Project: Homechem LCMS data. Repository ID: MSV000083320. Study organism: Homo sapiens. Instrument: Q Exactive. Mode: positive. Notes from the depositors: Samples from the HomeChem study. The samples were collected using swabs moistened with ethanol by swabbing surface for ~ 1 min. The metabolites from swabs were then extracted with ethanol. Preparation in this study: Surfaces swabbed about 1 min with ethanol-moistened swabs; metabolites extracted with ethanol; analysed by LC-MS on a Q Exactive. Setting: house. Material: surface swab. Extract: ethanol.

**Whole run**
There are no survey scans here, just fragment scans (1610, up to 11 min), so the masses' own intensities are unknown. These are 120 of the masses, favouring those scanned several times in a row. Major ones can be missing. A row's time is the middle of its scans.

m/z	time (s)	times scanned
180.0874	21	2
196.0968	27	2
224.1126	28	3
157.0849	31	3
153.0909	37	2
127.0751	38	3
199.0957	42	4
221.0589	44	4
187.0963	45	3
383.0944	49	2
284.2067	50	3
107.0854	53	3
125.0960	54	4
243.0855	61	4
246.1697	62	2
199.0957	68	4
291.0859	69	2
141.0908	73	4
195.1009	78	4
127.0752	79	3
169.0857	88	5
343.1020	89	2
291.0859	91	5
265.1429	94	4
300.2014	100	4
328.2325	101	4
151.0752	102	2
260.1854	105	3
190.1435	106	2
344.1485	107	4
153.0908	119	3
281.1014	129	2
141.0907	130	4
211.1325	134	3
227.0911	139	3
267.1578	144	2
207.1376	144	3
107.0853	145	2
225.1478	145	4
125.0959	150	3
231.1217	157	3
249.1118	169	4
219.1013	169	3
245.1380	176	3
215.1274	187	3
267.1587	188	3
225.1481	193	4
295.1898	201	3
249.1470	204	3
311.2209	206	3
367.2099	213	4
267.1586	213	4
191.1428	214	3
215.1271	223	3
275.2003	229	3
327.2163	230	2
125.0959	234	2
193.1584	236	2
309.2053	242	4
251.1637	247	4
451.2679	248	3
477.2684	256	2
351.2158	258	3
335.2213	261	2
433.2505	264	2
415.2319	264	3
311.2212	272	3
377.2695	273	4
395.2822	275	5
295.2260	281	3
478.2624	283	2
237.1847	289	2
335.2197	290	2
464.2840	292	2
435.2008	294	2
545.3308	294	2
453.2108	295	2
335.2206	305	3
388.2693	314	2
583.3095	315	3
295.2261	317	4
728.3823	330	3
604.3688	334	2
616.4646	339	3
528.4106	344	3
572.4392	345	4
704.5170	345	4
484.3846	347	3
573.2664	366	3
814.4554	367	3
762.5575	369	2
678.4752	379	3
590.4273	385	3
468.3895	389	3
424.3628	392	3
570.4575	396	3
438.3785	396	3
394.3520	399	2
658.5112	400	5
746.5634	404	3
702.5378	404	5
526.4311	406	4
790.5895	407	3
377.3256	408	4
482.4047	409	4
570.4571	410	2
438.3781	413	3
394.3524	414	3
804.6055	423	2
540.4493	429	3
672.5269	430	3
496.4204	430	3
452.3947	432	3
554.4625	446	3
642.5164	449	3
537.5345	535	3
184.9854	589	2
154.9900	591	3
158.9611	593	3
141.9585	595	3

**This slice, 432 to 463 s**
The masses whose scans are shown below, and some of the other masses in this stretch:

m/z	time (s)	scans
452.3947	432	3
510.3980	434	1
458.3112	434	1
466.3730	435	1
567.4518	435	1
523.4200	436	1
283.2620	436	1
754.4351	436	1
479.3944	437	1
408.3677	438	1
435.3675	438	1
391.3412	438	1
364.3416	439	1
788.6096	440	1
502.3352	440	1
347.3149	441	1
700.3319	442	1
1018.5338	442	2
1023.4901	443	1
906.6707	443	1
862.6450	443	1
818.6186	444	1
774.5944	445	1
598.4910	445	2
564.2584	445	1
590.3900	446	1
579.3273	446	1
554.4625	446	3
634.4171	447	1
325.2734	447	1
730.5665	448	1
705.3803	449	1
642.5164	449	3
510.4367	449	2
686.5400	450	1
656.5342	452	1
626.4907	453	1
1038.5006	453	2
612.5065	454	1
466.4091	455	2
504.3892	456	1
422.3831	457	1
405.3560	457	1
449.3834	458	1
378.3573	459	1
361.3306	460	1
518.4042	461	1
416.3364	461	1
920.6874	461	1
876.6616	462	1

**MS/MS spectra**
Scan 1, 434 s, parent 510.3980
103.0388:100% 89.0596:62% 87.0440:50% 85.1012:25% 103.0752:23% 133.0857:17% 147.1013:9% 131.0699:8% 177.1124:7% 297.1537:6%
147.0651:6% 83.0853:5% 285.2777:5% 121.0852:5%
C26H56NO8+; most likely C26H52O8 as [M+NH4]+. No structure assigned.
Assigned peaks: m/z 83.0853 C6H11+; m/z 85.1012 C6H13+; m/z 87.0440 C4H7O2+; m/z 89.0596 C4H9O2+; m/z 103.0388 C4H7O3+; m/z 103.0752 C5H11O2+; m/z 121.0852 C5H13O3+; m/z 131.0699 C6H11O3+; m/z 133.0857 C6H13O3+; m/z 147.0651 C6H11O4+; m/z 147.1013 C7H15O3+; m/z 177.1124 C8H17O4+; m/z 285.2777 C18H37O2+; m/z 297.1537 C12H25O8+
Structure candidates for C26H52O8 [M+NH4]+, most likely first: CCCCCCCCCCCCCCOCCOCCOCCOCCOCCOCC(=O)O: 13%; something else: 87%

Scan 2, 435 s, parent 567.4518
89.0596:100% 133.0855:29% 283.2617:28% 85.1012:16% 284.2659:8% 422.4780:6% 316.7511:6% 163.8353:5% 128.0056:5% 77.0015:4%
Fragments with one fitting formula: 133.0855 C6H13O3+, 89.0596 C4H9O2+, 85.1012 C6H13+. Often a marker: 133.0855 (polyethylene glycol unit), 89.0596 (polyethylene glycol unit); isomers are possible.

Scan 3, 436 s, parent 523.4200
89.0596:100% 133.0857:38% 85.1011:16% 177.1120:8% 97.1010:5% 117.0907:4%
C28H59O8+; most likely C28H58O8 as [M+H]+. No structure assigned. Class: Organooxygen compounds.
Assigned peaks: m/z 85.1011 C6H13+; m/z 97.1010 C7H13+; m/z 117.0907 C6H13O2+
Structure candidates for C28H58O8 [M+H]+, most likely first: CCCCCCCCCCCCCCOCCOCCOCCOCCOCCOCCOCCO: 47%; something else: 53%

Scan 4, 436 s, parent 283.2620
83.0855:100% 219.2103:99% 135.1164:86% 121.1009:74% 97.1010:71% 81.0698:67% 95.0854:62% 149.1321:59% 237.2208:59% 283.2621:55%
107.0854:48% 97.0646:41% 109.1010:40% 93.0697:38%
C18H34O2, [M+H]+: FA 18:1 or an isomer (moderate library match).
Assigned peaks: m/z 81.0698 C6H9+; m/z 83.0855 C6H11+; m/z 93.0697 C7H9+; m/z 95.0854 C7H11+; m/z 97.0646 C6H9O+; m/z 97.1010 C7H13+; m/z 107.0854 C8H11+; m/z 109.1010 C8H13+; m/z 121.1009 C9H13+; m/z 135.1164 C10H15+; m/z 149.1321 C11H17+; m/z 219.2103 C16H27+; m/z 283.2621 C18H35O2+ precursor

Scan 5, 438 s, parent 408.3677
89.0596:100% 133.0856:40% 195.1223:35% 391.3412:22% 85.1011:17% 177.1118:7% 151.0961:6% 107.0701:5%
Tentatively 2-[2-[2-(2-tetradecoxyethoxy)ethoxy]ethoxy]ethanol, CCCCCCCCCCCCCCOCCOCCOCCOCCO or a related isomer (C22H46O5, [M+NH4]+). Class: Organooxygen compounds.
Assigned peaks: m/z 85.1011 C6H13+; m/z 107.0701 C4H11O3+; m/z 151.0961 C6H15O4+; m/z 195.1223 C8H19O5+; m/z 391.3412 C22H47O5+ (NH3 lost)

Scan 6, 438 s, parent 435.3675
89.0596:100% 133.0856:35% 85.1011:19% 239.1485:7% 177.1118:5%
Ion formula C24H51O6+; adduct and structure open.
Assigned peaks: m/z 85.1011 C6H13+; m/z 239.1485 C10H23O6+

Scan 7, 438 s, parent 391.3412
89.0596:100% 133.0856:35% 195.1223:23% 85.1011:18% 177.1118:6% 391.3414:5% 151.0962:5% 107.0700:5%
Appears at about the same time as scan 5, and the two masses fit one molecule, C22H46O5, as [M+NH4]+ there and [M+H]+ here. That would make the ion C22H47O5+.
Assigned peaks: m/z 85.1011 C6H13+; m/z 107.0700 C4H11O3+; m/z 151.0962 C6H15O4+; m/z 195.1223 C8H19O5+; m/z 391.3414 C22H47O5+ precursor

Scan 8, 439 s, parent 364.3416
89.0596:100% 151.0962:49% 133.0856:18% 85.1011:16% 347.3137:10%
Tentatively 2-[2-(2-tetradecoxyethoxy)ethoxy]ethanol, CCCCCCCCCCCCCCOCCOCCOCCO or a related isomer (C20H42O4, [M+NH4]+). Class: Organooxygen compounds.
Assigned peaks: m/z 85.1011 C6H13+; m/z 151.0962 C6H15O4+

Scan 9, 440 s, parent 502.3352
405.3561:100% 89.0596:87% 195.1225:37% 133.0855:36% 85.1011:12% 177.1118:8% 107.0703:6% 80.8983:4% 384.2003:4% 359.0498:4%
Best ion formula, uncertain: C22H44N7O6+. This spectrum alone may not be enough to confirm it.
Assigned peaks: m/z 85.1011 C6H13+; m/z 107.0703 C4H11O3+; m/z 195.1225 C8H19O5+

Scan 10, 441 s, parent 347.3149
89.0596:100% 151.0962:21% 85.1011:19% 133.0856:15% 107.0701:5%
Elutes with scan 8, and together they fit one molecule, C20H42O4, as [M+NH4]+ there and [M+H]+ here. So this ion is probably C20H43O4+.
Assigned peaks: m/z 85.1011 C6H13+; m/z 107.0701 C4H11O3+; m/z 151.0962 C6H15O4+
Structure candidates for C20H42O4 [M+H]+, most likely first: 2-[2-(2-tetradecoxyethoxy)ethoxy]ethanol, CCCCCCCCCCCCCCOCCOCCOCCO: 59%; something else: 41%

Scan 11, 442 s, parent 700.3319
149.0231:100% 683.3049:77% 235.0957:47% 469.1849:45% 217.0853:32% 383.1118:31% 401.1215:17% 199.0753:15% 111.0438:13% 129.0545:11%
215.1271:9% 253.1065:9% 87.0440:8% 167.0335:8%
C37H50NO12+; most likely C37H46O12 as [M+NH4]+. No structure assigned.
Assigned peaks: m/z 87.0440 C4H7O2+; m/z 111.0438 C6H7O2+; m/z 129.0545 C6H9O3+; m/z 149.0231 C8H5O3+; m/z 167.0335 C8H7O4+; m/z 199.0753 C13H11O2+; m/z 215.1271 C11H19O4+; m/z 217.0853 C13H13O3+; m/z 235.0957 C13H15O4+; m/z 253.1065 C13H17O5+; m/z 383.1118 C21H19O7+; m/z 401.1215 C21H21O8+; m/z 469.1849 C26H29O8+; m/z 683.3049 C37H47O12+ (NH3 lost)

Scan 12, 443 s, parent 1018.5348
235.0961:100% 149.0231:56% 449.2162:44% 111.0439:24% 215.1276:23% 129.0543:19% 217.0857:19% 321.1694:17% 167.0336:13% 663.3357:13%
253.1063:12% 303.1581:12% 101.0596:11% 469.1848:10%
Fragments with one fitting formula: 129.0543 C6H9O3+, 111.0439 C6H7O2+, 101.0596 C5H9O2+.

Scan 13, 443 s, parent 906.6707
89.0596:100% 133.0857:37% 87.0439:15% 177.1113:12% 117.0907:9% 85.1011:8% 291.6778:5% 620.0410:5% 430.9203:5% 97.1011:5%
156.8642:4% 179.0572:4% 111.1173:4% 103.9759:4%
C45H96NO16+; most likely C45H92O16 as [M+NH4]+. No structure assigned.
Assigned peaks: m/z 85.1011 C6H13+; m/z 87.0439 C4H7O2+; m/z 89.0596 C4H9O2+; m/z 97.1011 C7H13+; m/z 111.1173 C8H15+; m/z 117.0907 C6H13O2+; m/z 133.0857 C6H13O3+; m/z 177.1113 C8H17O4+
Structure candidates for C45H92O16 [M+NH4]+, most likely first: CCCCCCCCCCCCCCCOCCOCCOCCOCCOCCOCCOCCOCCOCCOCCOCCOCCOCCOCCOCCO: 22%; something else: 78%

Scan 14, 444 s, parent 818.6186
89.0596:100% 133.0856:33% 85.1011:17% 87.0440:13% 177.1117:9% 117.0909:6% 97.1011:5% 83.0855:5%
Tentatively CCCCCCCCCCCCCCCOCCOCCOCCOCCOCCOCCOCCOCCOCCOCCOCCOCCOCCO or a related isomer (C41H84O14, [M+NH4]+).
Assigned peaks: m/z 83.0855 C6H11+; m/z 85.1011 C6H13+; m/z 87.0440 C4H7O2+; m/z 89.0596 C4H9O2+; m/z 97.1011 C7H13+; m/z 117.0909 C6H13O2+; m/z 133.0856 C6H13O3+; m/z 177.1117 C8H17O4+

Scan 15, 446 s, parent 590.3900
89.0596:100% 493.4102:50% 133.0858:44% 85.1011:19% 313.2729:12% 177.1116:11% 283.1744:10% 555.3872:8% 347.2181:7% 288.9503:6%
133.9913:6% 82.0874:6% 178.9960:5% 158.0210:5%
Best ion formula, uncertain: C30H56NO10+.
Assigned peaks: m/z 85.1011 C6H13+; m/z 89.0596 C4H9O2+; m/z 133.0858 C6H13O3+; m/z 177.1116 C8H17O4+; m/z 283.1744 C12H27O7+; m/z 313.2729 C19H37O3+

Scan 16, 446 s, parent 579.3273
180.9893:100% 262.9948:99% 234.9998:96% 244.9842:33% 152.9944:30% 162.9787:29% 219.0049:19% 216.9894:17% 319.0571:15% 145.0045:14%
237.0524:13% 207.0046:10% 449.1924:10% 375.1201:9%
C28H52O10P+; most likely C28H51O10P as [M+H]+. No structure assigned.
Assigned peaks: m/z 145.0045 C5H6O3P+; m/z 152.9944 C3H6O5P+; m/z 162.9787 C4H4O5P+; m/z 180.9893 C4H6O6P+; m/z 207.0046 C6H8O6P+; m/z 216.9894 C7H6O6P+; m/z 219.0049 C7H8O6P+; m/z 234.9998 C7H8O7P+; m/z 237.0524 C8H14O6P+; m/z 244.9842 C8H6O7P+; m/z 262.9948 C8H8O8P+; m/z 449.1924 C20H34O9P+
Structure candidates for C28H51O10P [M+H]+, most likely first: CCCCOC(=O)CC(C(=O)OCCCC)P(=O)(OCCCC)C(CC(=O)OCCCC)C(=O)OCCCC (in silico): 18%; something else: 82%

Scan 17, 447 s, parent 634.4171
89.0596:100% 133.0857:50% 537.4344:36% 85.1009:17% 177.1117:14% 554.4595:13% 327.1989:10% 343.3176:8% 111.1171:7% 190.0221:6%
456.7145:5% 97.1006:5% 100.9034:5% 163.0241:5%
C29H64NO11S+; most likely C29H60O11S as [M+NH4]+. No structure assigned.
Assigned peaks: m/z 85.1009 C6H13+; m/z 89.0596 C4H9O2+; m/z 97.1006 C7H13+; m/z 111.1171 C8H15+; m/z 133.0857 C6H13O3+; m/z 163.0241 C5H7O6+; m/z 177.1117 C8H17O4+; m/z 327.1989 C18H31O3S+; m/z 537.4344 C29H61O8+ (H3NO3S lost)
Structure candidates for C29H60O11S [M+NH4]+, most likely first: CCCCCCCCCCCCCCCOCCOCCOCCOCCOCCOCCOCCOS(=O)(=O)O (in silico): 15%; something else: 85%

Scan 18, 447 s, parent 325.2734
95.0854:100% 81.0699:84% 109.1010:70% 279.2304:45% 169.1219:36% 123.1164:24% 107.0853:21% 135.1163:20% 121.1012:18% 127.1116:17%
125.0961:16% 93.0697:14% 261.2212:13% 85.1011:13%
C20H37O3+; most likely C20H36O3 as [M+H]+. No structure assigned. Class: Fatty Acyls.
Assigned peaks: m/z 81.0699 C6H9+; m/z 85.1011 C6H13+; m/z 93.0697 C7H9+; m/z 95.0854 C7H11+; m/z 107.0853 C8H11+; m/z 109.1010 C8H13+; m/z 121.1012 C9H13+; m/z 123.1164 C9H15+; m/z 125.0961 C8H13O+; m/z 127.1116 C8H15O+; m/z 135.1163 C10H15+; m/z 169.1219 C10H17O2+; m/z 261.2212 C18H29O+; m/z 279.2304 C18H31O2+ (C2H6O lost)

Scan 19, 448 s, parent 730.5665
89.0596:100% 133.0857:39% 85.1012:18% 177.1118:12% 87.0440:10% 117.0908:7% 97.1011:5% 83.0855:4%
Tentatively CCCCCCCCCCCCCCCOCCOCCOCCOCCOCCOCCOCCOCCOCCOCCOCCO or a related isomer (C37H76O12, [M+NH4]+). Class: Organooxygen compounds.
Assigned peaks: m/z 83.0855 C6H11+; m/z 85.1012 C6H13+; m/z 87.0440 C4H7O2+; m/z 89.0596 C4H9O2+; m/z 97.1011 C7H13+; m/z 117.0908 C6H13O2+; m/z 133.0857 C6H13O3+; m/z 177.1118 C8H17O4+
Structure candidates for C37H76O12 [M+NH4]+, most likely first: CCCCCCCCCCCCCCCOCCOCCOCCOCCOCCOCCOCCOCCOCCOCCOCCO: 41%; something else: 59%

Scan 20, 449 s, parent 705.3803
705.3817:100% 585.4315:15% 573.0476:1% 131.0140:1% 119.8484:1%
Best ion formula, uncertain: C40H60NaO5P2+.

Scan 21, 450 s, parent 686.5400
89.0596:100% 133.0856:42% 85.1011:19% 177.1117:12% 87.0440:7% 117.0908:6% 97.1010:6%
Tentatively CCCCCCCCCCCCCCCOCCOCCOCCOCCOCCOCCOCCOCCOCCOCCO or a related isomer (C35H72O11, [M+NH4]+). Class: Organooxygen compounds. This scan alone may not settle the call.
Assigned peaks: m/z 85.1011 C6H13+; m/z 87.0440 C4H7O2+; m/z 89.0596 C4H9O2+; m/z 97.1010 C7H13+; m/z 117.0908 C6H13O2+; m/z 133.0856 C6H13O3+; m/z 177.1117 C8H17O4+

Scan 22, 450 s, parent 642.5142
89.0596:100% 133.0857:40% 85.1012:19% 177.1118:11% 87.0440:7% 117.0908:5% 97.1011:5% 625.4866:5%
Tentatively CCCCCCCCCCCCCCCOCCOCCOCCOCCOCCOCCOCCOCCOCCO or a related isomer (C33H68O10, [M+NH4]+). Class: Organooxygen compounds.
Assigned peaks: m/z 85.1012 C6H13+; m/z 87.0440 C4H7O2+; m/z 89.0596 C4H9O2+; m/z 97.1011 C7H13+; m/z 117.0908 C6H13O2+; m/z 133.0857 C6H13O3+; m/z 177.1118 C8H17O4+; m/z 625.4866 C33H69O10+ (NH3 lost)

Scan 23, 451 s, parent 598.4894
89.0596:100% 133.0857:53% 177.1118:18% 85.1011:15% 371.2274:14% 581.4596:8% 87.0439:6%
Tentatively CCCCCCCCCCCCCCCOCCOCCOCCOCCOCCOCCOCCOCCO or a related isomer (C31H64O9, [M+NH4]+). Class: Organooxygen compounds.
Assigned peaks: m/z 85.1011 C6H13+; m/z 87.0439 C4H7O2+; m/z 371.2274 C16H35O9+; m/z 581.4596 C31H65O9+ (NH3 lost)

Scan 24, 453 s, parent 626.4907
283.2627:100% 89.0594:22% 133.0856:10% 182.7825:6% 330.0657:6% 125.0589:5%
Fragments with one fitting formula: 133.0856 C6H13O3+, 89.0594 C4H9O2+. Often a marker: 89.0594 (polyethylene glycol unit); isomers are possible.

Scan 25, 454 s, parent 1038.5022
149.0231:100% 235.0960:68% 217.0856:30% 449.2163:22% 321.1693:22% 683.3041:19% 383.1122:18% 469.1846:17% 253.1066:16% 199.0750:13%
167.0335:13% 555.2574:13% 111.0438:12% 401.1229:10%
Fragments with one fitting formula: 111.0438 C6H7O2+.

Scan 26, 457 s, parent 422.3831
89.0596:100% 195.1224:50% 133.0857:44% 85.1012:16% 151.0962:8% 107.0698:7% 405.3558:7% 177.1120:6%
Tentatively 2-[2-[2-(2-pentadecoxyethoxy)ethoxy]ethoxy]ethanol, CCCCCCCCCCCCCCCOCCOCCOCCOCCO or a related isomer (C23H48O5, [M+NH4]+). Class: Organooxygen compounds.
Assigned peaks: m/z 85.1012 C6H13+; m/z 107.0698 C4H11O3+; m/z 151.0962 C6H15O4+; m/z 195.1224 C8H19O5+; m/z 405.3558 C23H49O5+ (NH3 lost)

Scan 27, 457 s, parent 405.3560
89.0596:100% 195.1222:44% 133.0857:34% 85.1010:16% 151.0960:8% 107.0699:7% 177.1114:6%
Elutes with scan 26, and the two masses fit one molecule, C23H48O5, as [M+NH4]+ there and [M+H]+ here. Tentatively 2-[2-[2-(2-pentadecoxyethoxy)ethoxy]ethoxy]ethanol, CCCCCCCCCCCCCCCOCCOCCOCCOCCO or a related isomer (C23H48O5, [M+H]+). Class: Organooxygen compounds.
Assigned peaks: m/z 85.1010 C6H13+; m/z 107.0699 C4H11O3+; m/z 151.0960 C6H15O4+; m/z 195.1222 C8H19O5+

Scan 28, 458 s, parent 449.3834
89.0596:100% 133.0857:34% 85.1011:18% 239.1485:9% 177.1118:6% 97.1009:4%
Tentatively CCCCCCCCCCCCCCCOCCOCCOCCOCCOCCO or a related isomer (C25H52O6, [M+H]+). Class: Organooxygen compounds.
Assigned peaks: m/z 85.1011 C6H13+; m/z 97.1009 C7H13+; m/z 239.1485 C10H23O6+

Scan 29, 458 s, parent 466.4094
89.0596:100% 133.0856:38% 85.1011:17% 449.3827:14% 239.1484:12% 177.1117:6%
Appears at about the same time as scan 28, and the two masses fit one molecule, C25H52O6, as [M+H]+ there and [M+NH4]+ here. Tentatively CCCCCCCCCCCCCCCOCCOCCOCCOCCOCCO or a related isomer (C25H52O6, [M+NH4]+).
Assigned peaks: m/z 85.1011 C6H13+; m/z 239.1484 C10H23O6+; m/z 449.3827 C25H53O6+ (NH3 lost)

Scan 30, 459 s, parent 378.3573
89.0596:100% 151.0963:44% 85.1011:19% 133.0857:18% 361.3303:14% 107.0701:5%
Tentatively 2-[2-(2-pentadecoxyethoxy)ethoxy]ethanol, CCCCCCCCCCCCCCCOCCOCCOCCO or a related isomer (C21H44O4, [M+NH4]+).
Assigned peaks: m/z 85.1011 C6H13+; m/z 107.0701 C4H11O3+; m/z 151.0963 C6H15O4+; m/z 361.3303 C21H45O4+ (NH3 lost)

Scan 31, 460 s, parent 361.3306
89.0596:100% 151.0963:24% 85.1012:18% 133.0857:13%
Comes out with scan 30, and together they fit one molecule, C21H44O4, as [M+NH4]+ there and [M+H]+ here. [M+H]+ of C21H44O4; probably 2-[2-(2-pentadecoxyethoxy)ethoxy]ethanol, CCCCCCCCCCCCCCCOCCOCCOCCO or a near isomer. Class: Organooxygen compounds.
Assigned peaks: m/z 85.1012 C6H13+; m/z 151.0963 C6H15O4+

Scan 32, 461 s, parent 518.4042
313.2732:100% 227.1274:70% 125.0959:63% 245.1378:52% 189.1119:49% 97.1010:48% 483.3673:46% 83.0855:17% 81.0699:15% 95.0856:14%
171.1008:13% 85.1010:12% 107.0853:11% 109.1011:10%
Best ion formula, uncertain: C28H56NO7+.
Assigned peaks: m/z 81.0699 C6H9+; m/z 83.0855 C6H11+; m/z 85.1010 C6H13+; m/z 95.0856 C7H11+; m/z 97.1010 C7H13+; m/z 107.0853 C8H11+; m/z 109.1011 C8H13+; m/z 125.0959 C8H13O+; m/z 171.1008 C9H15O3+; m/z 189.1119 C9H17O4+; m/z 227.1274 C12H19O4+; m/z 245.1378 C12H21O5+; m/z 313.2732 C19H37O3+; m/z 483.3673 C28H51O6+ (H2O + NH3 lost)

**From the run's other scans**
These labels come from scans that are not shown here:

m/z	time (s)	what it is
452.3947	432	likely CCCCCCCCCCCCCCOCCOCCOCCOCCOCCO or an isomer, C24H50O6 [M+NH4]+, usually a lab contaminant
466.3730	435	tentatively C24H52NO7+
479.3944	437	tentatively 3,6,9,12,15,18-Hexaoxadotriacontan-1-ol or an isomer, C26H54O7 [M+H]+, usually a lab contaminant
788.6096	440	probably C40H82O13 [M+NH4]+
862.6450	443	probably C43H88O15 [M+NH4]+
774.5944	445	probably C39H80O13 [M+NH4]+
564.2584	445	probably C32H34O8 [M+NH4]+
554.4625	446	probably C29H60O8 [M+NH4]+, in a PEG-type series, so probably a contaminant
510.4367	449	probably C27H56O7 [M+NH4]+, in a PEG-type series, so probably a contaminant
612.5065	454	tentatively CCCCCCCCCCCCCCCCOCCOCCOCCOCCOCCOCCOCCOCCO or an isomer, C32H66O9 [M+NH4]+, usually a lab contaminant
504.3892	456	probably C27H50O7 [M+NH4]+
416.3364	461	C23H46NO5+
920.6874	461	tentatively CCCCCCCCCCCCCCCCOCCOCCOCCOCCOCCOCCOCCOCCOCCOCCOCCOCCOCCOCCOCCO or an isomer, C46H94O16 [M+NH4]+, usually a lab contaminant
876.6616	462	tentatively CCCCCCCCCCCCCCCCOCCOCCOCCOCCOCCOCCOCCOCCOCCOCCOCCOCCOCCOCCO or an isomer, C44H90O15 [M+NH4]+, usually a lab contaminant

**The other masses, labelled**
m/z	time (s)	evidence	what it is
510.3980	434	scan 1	probably C26H52O8 [M+NH4]+
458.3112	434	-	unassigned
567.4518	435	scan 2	unassigned
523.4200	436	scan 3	probably C28H58O8 [M+H]+, in a PEG-type series, so probably a contaminant
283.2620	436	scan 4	tentatively FA 18:1 or an isomer, C18H34O2 [M+H]+
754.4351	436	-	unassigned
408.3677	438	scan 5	tentatively 2-[2-[2-(2-tetradecoxyethoxy)ethoxy]ethoxy]ethanol or an isomer, C22H46O5 [M+NH4]+, usually a lab contaminant
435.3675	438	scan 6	C24H51O6+, in a PEG-type series, so probably a contaminant
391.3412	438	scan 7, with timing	probably [M+H]+ of the molecule that gives 408.3677 (C22H46O5), usually a lab contaminant
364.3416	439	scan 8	tentatively 2-[2-(2-tetradecoxyethoxy)ethoxy]ethanol or an isomer, C20H42O4 [M+NH4]+, usually a lab contaminant
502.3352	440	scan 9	tentatively C22H44N7O6+
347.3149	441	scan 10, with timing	probably [M+H]+ of the molecule that gives 364.3416 (tentatively 2-[2-(2-tetradecoxyethoxy)ethoxy]ethanol or an isomer), usually a lab contaminant
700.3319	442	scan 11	probably C37H46O12 [M+NH4]+
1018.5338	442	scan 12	unassigned
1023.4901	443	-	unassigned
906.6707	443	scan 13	probably C45H92O16 [M+NH4]+
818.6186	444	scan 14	tentatively CCCCCCCCCCCCCCCOCCOCCOCCOCCOCCOCCOCCOCCOCCOCCOCCOCCOCCO or an isomer, C41H84O14 [M+NH4]+, usually a lab contaminant
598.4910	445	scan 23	tentatively CCCCCCCCCCCCCCCOCCOCCOCCOCCOCCOCCOCCOCCO or an isomer, C31H64O9 [M+NH4]+, usually a lab contaminant
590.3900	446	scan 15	tentatively C30H56NO10+
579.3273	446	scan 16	probably C28H51O10P [M+H]+
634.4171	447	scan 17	probably C29H60O11S [M+NH4]+
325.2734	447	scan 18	probably C20H36O3 [M+H]+
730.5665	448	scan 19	tentatively CCCCCCCCCCCCCCCOCCOCCOCCOCCOCCOCCOCCOCCOCCOCCOCCO or an isomer, C37H76O12 [M+NH4]+, usually a lab contaminant
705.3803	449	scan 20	tentatively C40H60NaO5P2+
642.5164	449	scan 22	tentatively CCCCCCCCCCCCCCCOCCOCCOCCOCCOCCOCCOCCOCCOCCO or an isomer, C33H68O10 [M+NH4]+, usually a lab contaminant
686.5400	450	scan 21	tentatively CCCCCCCCCCCCCCCOCCOCCOCCOCCOCCOCCOCCOCCOCCOCCO or an isomer, C35H72O11 [M+NH4]+, usually a lab contaminant
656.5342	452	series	likely a PEG-type polymer or detergent, one of a series with steps of C2H4O
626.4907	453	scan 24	unassigned
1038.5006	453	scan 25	unassigned
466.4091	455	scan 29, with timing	probably [M+NH4]+ of the molecule that gives 449.3834 (tentatively CCCCCCCCCCCCCCCOCCOCCOCCOCCOCCO or an isomer), usually a lab contaminant
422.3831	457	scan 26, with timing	probably [M+NH4]+ of the molecule that gives 405.3560 (C23H48O5), usually a lab contaminant
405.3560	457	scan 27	tentatively 2-[2-[2-(2-pentadecoxyethoxy)ethoxy]ethoxy]ethanol or an isomer, C23H48O5 [M+H]+, usually a lab contaminant
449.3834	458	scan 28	tentatively CCCCCCCCCCCCCCCOCCOCCOCCOCCOCCO or an isomer, C25H52O6 [M+H]+, usually a lab contaminant
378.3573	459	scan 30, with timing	probably [M+NH4]+ of the molecule that gives 361.3306 (likely 2-[2-(2-pentadecoxyethoxy)ethoxy]ethanol or an isomer), usually a lab contaminant
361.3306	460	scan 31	likely 2-[2-(2-pentadecoxyethoxy)ethoxy]ethanol or an isomer, C21H44O4 [M+H]+, usually a lab contaminant
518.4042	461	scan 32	tentatively C28H56NO7+

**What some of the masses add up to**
- At 438 s, 2 masses probably come from one molecule, tentatively 2-[2-[2-(2-tetradecoxyethoxy)ethoxy]ethoxy]ethanol or an isomer (C22H46O5), usually a lab contaminant: 408.3677 [M+NH4]+ and 391.3412 [M+H]+.
- At 439 s, 2 masses probably come from one molecule, tentatively 2-[2-(2-tetradecoxyethoxy)ethoxy]ethanol or an isomer (C20H42O4), usually a lab contaminant: 364.3416 [M+NH4]+ and 347.3149 [M+H]+.
- At 457 s, 2 masses probably come from one molecule, tentatively 2-[2-[2-(2-pentadecoxyethoxy)ethoxy]ethoxy]ethanol or an isomer (C23H48O5), usually a lab contaminant: 405.3560 [M+H]+ and 422.3831 [M+NH4]+.
- At 458 s, 2 masses probably come from one molecule, tentatively CCCCCCCCCCCCCCCOCCOCCOCCOCCOCCO or an isomer (C25H52O6), usually a lab contaminant: 449.3834 [M+H]+ and 466.4091 [M+NH4]+.
- At 460 s, 2 masses probably come from one molecule, likely 2-[2-(2-pentadecoxyethoxy)ethoxy]ethanol or an isomer (C21H44O4), usually a lab contaminant: 361.3306 [M+H]+ and 378.3573 [M+NH4]+.